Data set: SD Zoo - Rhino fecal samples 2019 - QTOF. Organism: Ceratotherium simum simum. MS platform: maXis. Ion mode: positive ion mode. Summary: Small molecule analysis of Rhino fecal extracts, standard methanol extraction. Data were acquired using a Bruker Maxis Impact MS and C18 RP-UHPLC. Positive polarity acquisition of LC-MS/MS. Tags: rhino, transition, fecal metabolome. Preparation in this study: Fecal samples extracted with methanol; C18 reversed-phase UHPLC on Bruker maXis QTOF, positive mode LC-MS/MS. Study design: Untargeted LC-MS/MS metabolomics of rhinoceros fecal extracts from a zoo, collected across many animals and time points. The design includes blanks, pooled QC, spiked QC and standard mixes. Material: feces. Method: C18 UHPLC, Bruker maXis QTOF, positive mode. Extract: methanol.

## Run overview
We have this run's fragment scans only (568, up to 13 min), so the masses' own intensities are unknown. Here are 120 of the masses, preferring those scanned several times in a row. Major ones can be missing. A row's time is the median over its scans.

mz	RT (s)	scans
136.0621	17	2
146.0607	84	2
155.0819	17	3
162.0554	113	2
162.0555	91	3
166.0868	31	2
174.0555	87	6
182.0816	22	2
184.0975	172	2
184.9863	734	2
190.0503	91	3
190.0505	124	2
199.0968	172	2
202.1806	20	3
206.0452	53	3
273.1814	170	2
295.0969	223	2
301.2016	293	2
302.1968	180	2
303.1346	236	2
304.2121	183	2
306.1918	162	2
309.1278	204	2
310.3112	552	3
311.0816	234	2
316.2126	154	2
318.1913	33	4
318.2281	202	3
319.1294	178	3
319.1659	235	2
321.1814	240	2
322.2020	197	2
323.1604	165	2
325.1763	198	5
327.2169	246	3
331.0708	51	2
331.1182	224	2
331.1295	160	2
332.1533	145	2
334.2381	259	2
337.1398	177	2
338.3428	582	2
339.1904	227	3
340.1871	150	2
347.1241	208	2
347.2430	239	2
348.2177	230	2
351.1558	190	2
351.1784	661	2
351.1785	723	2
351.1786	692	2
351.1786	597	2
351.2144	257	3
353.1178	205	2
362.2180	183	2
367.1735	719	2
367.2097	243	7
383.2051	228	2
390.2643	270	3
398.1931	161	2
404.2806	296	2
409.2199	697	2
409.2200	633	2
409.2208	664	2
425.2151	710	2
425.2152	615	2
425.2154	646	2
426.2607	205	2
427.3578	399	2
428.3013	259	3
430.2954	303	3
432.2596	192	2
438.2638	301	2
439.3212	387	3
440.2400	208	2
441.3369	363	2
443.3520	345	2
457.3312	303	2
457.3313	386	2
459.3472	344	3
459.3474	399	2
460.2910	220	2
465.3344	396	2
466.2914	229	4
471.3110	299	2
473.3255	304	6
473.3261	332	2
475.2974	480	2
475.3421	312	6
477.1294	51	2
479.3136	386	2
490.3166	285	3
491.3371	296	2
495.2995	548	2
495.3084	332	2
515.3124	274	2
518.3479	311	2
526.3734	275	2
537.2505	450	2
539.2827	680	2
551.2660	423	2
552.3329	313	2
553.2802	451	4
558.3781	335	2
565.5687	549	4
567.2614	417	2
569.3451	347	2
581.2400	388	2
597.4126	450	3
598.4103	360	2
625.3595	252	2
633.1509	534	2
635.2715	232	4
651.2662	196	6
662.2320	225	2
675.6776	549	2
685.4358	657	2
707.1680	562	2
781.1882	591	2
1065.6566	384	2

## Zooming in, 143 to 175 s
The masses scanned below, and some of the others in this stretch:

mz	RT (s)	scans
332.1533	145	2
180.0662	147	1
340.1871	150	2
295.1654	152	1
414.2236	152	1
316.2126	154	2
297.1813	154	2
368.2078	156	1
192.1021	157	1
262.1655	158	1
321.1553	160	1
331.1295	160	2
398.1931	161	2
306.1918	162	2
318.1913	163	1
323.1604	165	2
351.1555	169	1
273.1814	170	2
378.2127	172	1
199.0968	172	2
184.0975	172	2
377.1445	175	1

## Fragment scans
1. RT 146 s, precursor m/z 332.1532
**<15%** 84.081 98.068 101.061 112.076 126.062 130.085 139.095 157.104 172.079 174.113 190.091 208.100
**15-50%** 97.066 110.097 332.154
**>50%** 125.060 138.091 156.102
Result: Tentative composition C15H26NO5S+.
Annotated peaks:
- 332.154 = C15H26NO5S+ precursor
- 190.091 = C8H16NO2S+
- 174.113 = C8H16NO3+
- 172.079 = C8H14NOS+
- 156.102 = C8H14NO2+
- 138.091 = C8H12NO+
- 125.060 = C7H9O2+
- 112.076 = C6H10NO+
- 110.097 = C7H12N+
- 101.061 = C5H9O2+
- 97.066 = C6H9O+
- 84.081 = C5H10N+

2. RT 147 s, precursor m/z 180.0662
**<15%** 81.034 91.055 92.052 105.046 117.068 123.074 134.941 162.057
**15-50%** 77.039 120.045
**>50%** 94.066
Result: C9H9NO3, [M+H]+: 4-Acetamidobenzoic acid or an isomer (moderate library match). CC(=O)Nc1ccc(C(=O)O)cc1.
Annotated peaks:
- 120.045 = C7H6NO+
- 94.066 = C6H8N+
- 77.039 = C6H5+

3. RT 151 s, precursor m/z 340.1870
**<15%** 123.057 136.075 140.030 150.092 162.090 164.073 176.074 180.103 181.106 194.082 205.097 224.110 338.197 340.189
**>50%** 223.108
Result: Formula candidates: C16H26N3O5+, score 0.23.

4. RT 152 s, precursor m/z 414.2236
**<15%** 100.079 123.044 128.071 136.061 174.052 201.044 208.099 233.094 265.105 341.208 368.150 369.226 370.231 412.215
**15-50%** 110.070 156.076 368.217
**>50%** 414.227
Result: Precursor loses CH2O2 to 368.217. Small ions: 128.071 C6H10NO2+.

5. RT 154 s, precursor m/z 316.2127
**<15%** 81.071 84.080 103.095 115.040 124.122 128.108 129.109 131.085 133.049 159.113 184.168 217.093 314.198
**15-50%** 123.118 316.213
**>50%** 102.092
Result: Likely formula C16H29NO5 ([M+H]+, ion C16H30NO5+).
Candidates for C16H29NO5 [M+H]+, with the chance of each:
- COC(=O)CCC(=O)OCCN1C(C)(C)CC(O)CC1(C)C, p=0.11
- CC1(C)CC(OC(=O)CCCC(=O)O)CC(C)(C)N1CCO (in silico), p=0.03
- COC(=O)CCC(=O)OC1CC(C)(C)N(CCO)C(C)(C)C1 (in silico), p=0.03
- not listed, p=0.83
Annotated peaks:
- 316.213 = C16H30NO5+ precursor
- 128.108 = C7H14NO+
- 123.118 = C9H15+
- 115.040 = C5H7O3+
- 102.092 = C5H12NO+
- 84.080 = C5H10N+
- 81.071 = C6H9+

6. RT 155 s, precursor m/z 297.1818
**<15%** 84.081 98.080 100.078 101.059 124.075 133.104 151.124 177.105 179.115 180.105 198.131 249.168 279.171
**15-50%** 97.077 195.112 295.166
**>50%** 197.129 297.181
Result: The ion is C15H25N2O4+. This scan alone may not settle the call.
Annotated peaks:
- 297.181 = C15H25N2O4+ precursor
- 279.171 = C15H23N2O3+
- 197.129 = C10H17N2O2+
- 151.124 = C9H15N2+
- 124.075 = C7H10NO+
- 97.077 = C5H9N2+
- 84.081 = C5H10N+

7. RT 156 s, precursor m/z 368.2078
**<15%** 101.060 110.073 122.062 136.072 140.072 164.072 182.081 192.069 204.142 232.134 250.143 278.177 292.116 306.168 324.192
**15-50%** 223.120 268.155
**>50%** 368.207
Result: Small ions: 140.072 C7H10NO2+, 101.060 C5H9O2+.

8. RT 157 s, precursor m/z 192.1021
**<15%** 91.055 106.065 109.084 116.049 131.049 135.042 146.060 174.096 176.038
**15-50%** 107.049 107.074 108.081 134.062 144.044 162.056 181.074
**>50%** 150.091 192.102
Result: The ion is C11H14NO2+.

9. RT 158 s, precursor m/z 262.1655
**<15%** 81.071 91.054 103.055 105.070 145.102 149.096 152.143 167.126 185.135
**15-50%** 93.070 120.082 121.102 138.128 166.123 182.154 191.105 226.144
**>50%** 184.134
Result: Likely formula C12H23NO5 ([M+H]+, ion C12H24NO5+).
Annotated peaks:
- 226.144 = C12H20NO3+
- 184.134 = C10H18NO2+
- 182.154 = C11H20NO+
- 166.123 = C10H16NO+
- 152.143 = C10H18N+
- 149.096 = C10H13O+
- 145.102 = C11H13+
- 138.128 = C9H16N+
- 121.102 = C9H13+
- 120.082 = C8H10N+
- 105.070 = C8H9+
- 103.055 = C8H7+
- 93.070 = C7H9+
- 91.054 = C7H7+
- 81.071 = C6H9+

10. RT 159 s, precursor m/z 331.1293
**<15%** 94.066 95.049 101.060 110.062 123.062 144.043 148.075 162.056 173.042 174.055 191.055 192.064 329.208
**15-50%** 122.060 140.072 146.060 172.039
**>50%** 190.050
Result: Tentative composition C17H19N2O5+.
Annotated peaks:
- 190.050 = C10H8NO3+
- 174.055 = C10H8NO2+
- 172.039 = C10H6NO2+
- 162.056 = C9H8NO2+
- 146.060 = C9H8NO+
- 140.072 = C7H10NO2+
- 122.060 = C7H8NO+
- 95.049 = C6H7O+
- 94.066 = C6H8N+

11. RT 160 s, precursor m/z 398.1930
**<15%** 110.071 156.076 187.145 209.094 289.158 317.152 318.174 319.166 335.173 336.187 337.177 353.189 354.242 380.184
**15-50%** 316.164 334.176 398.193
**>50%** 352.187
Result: Tentative composition C18H28N3O7+.
Annotated peaks:
- 398.193 = C18H28N3O7+ precursor
- 380.184 = C18H26N3O6+
- 352.187 = C17H26N3O5+
- 337.177 = C17H25N2O5+
- 334.176 = C17H24N3O4+
- 319.166 = C17H23N2O4+
- 317.152 = C17H21N2O4+
- 316.164 = C14H24N2O6+•
- 110.071 = C5H8N3+

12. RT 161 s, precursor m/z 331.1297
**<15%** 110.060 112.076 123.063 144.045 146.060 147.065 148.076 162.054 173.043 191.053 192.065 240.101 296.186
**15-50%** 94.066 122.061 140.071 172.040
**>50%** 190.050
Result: Tentative composition C17H19N2O5+.
Annotated peaks:
- 190.050 = C10H8NO3+
- 172.040 = C10H6NO2+
- 148.076 = C9H10NO+
- 146.060 = C9H8NO+
- 144.045 = C9H6NO+
- 140.071 = C7H10NO2+
- 122.061 = C7H8NO+
- 110.060 = C6H8NO+
- 94.066 = C6H8N+

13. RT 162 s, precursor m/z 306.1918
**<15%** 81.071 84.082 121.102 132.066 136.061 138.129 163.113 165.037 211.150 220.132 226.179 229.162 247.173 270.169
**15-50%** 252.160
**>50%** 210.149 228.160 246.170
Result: Likely formula C14H27NO6 ([M+H]+, ion C14H28NO6+).
Annotated peaks:
- 252.160 = C14H22NO3+
- 246.170 = C12H24NO4+
- 228.160 = C12H22NO3+
- 210.149 = C12H20NO2+
- 163.113 = C11H15O+
- 138.129 = C9H16N+
- 136.061 = C4H10NO4+
- 132.066 = C5H10NO3+
- 121.102 = C9H13+
- 81.071 = C6H9+

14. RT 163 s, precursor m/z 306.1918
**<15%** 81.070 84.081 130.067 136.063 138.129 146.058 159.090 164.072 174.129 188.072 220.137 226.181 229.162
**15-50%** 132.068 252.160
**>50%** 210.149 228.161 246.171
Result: Likely formula C14H27NO6 ([M+H]+, ion C14H28NO6+).
Annotated peaks:
- 252.160 = C14H22NO3+
- 246.171 = C12H24NO4+
- 228.161 = C12H22NO3+
- 226.181 = C13H24NO2+
- 210.149 = C12H20NO2+
- 174.129 = C12H16N+
- 164.072 = C9H10NO2+
- 138.129 = C9H16N+
- 84.081 = C5H10N+
- 81.070 = C6H9+

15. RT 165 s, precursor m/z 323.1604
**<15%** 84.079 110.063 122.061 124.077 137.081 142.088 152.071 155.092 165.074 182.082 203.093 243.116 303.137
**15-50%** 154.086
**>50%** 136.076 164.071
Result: The ion is C16H23N2O5+.
Annotated peaks:
- 182.082 = C9H12NO3+
- 164.071 = C9H10NO2+
- 154.086 = C8H12NO2+
- 152.071 = C8H10NO2+
- 136.076 = C8H10NO+
- 124.077 = C7H10NO+

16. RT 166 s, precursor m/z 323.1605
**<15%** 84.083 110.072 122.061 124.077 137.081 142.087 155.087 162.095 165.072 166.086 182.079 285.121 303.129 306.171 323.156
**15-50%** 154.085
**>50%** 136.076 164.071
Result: The ion is C16H23N2O5+.
Annotated peaks:
- 164.071 = C9H10NO2+
- 136.076 = C8H10NO+
- 124.077 = C7H10NO+
- 122.061 = C7H8NO+

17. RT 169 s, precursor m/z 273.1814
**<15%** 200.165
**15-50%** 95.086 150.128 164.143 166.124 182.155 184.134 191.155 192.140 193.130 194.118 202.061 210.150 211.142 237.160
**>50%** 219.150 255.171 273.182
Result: Tentative composition C13H25N2O4+.
Annotated peaks:
- 273.182 = C13H25N2O4+ precursor
- 255.171 = C13H23N2O3+
- 237.160 = C13H21N2O2+
- 219.150 = C13H19N2O+
- 210.150 = C12H20NO2+
- 200.165 = C11H22NO2+
- 194.118 = C11H16NO2+
- 192.140 = C12H18NO+
- 191.155 = C12H19N2+
- 184.134 = C10H18NO2+
- 182.155 = C11H20NO+
- 164.143 = C11H18N+
- 150.128 = C10H16N+
- 95.086 = C7H11+

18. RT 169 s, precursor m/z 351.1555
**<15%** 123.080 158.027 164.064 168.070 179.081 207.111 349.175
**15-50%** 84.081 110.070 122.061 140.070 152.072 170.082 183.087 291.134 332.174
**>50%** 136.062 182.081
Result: Precursor loses C2H4O2 to 291.134. Small ions: 170.082 C8H12NO3+, 152.072 C8H10NO2+, 136.062 C5H6N5+, 84.081 C5H10N+.

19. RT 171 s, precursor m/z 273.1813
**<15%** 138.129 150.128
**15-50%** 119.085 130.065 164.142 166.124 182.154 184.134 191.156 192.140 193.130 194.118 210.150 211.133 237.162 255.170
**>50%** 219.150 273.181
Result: Tentative composition C13H25N2O4+.
Annotated peaks:
- 273.181 = C13H25N2O4+ precursor
- 255.170 = C13H23N2O3+
- 219.150 = C13H19N2O+
- 211.133 = C12H19O3+
- 210.150 = C12H20NO2+
- 194.118 = C11H16NO2+
- 192.140 = C12H18NO+
- 184.134 = C10H18NO2+
- 182.154 = C11H20NO+
- 166.124 = C10H16NO+
- 150.128 = C10H16N+
- 138.129 = C9H16N+
- 130.065 = C9H8N+

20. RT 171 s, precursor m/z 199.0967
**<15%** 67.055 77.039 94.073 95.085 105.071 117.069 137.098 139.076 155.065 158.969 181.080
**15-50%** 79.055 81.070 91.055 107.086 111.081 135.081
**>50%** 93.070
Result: Likely formula C10H14O4 ([M+H]+, ion C10H15O4+).
Annotated peaks:
- 139.076 = C8H11O2+
- 135.081 = C9H11O+
- 111.081 = C7H11O+
- 107.086 = C8H11+
- 105.071 = C8H9+
- 95.085 = C7H11+
- 93.070 = C7H9+
- 91.055 = C7H7+
- 81.070 = C6H9+
- 79.055 = C6H7+
- 77.039 = C6H5+
- 67.055 = C5H7+

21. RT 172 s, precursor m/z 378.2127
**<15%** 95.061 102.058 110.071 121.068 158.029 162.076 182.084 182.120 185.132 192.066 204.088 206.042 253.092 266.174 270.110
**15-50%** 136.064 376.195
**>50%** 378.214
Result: Small ions: 110.071 C5H8N3+, 95.061 C5H7N2+.

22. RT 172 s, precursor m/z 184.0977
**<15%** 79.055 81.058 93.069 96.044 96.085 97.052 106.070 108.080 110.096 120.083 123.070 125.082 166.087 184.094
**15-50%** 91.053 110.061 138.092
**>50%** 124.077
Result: Likely formula C9H13NO3 ([M+H]+, ion C9H14NO3+).
Annotated peaks:
- 166.087 = C9H12NO2+
- 138.092 = C8H12NO+
- 124.077 = C7H10NO+
- 110.096 = C7H12N+
- 110.061 = C6H8NO+
- 108.080 = C7H10N+
- 96.044 = C5H6NO+
- 79.055 = C6H7+

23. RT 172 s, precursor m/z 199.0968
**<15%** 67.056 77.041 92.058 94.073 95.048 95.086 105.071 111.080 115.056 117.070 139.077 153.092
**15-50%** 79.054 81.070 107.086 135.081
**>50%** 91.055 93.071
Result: Likely formula C10H14O4 ([M+H]+, ion C10H15O4+).
Annotated peaks:
- 153.092 = C9H13O2+
- 139.077 = C8H11O2+
- 135.081 = C9H11O+
- 117.070 = C9H9+
- 115.056 = C9H7+
- 111.080 = C7H11O+
- 107.086 = C8H11+
- 105.071 = C8H9+
- 95.086 = C7H11+
- 93.071 = C7H9+
- 91.055 = C7H7+
- 81.070 = C6H9+
- 79.054 = C6H7+

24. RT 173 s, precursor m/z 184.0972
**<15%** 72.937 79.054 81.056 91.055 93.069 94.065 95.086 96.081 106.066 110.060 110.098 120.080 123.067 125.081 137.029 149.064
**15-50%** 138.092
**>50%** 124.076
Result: Likely formula C9H13NO3 ([M+H]+, ion C9H14NO3+).
Annotated peaks:
- 138.092 = C8H12NO+
- 124.076 = C7H10NO+
- 110.060 = C6H8NO+
- 106.066 = C7H8N+
- 96.081 = C6H10N+
- 95.086 = C7H11+
- 94.065 = C6H8N+
- 91.055 = C7H7+
- 79.054 = C6H7+

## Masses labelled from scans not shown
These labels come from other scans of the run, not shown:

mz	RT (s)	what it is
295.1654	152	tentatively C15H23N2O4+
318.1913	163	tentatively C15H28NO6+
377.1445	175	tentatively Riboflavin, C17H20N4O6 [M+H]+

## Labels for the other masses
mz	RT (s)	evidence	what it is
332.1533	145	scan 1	tentatively C15H26NO5S+
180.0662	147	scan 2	tentatively 4-Acetamidobenzoic acid or an isomer, C9H9NO3 [M+H]+
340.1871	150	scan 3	unassigned
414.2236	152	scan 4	unassigned
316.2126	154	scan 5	probably C16H29NO5 [M+H]+
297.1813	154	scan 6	probably C15H25N2O4+
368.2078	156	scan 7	unassigned
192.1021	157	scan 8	probably C11H14NO2+
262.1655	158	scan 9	probably C12H23NO5 [M+H]+
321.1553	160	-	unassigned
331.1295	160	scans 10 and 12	tentatively C17H19N2O5+
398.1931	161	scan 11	tentatively C18H28N3O7+
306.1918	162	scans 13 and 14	probably C14H27NO6 [M+H]+
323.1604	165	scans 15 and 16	C16H23N2O5+
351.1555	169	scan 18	unassigned
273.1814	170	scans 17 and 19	tentatively C13H25N2O4+
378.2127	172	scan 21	unassigned
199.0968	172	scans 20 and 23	probably C10H14O4 [M+H]+
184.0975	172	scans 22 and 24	probably C9H13NO3 [M+H]+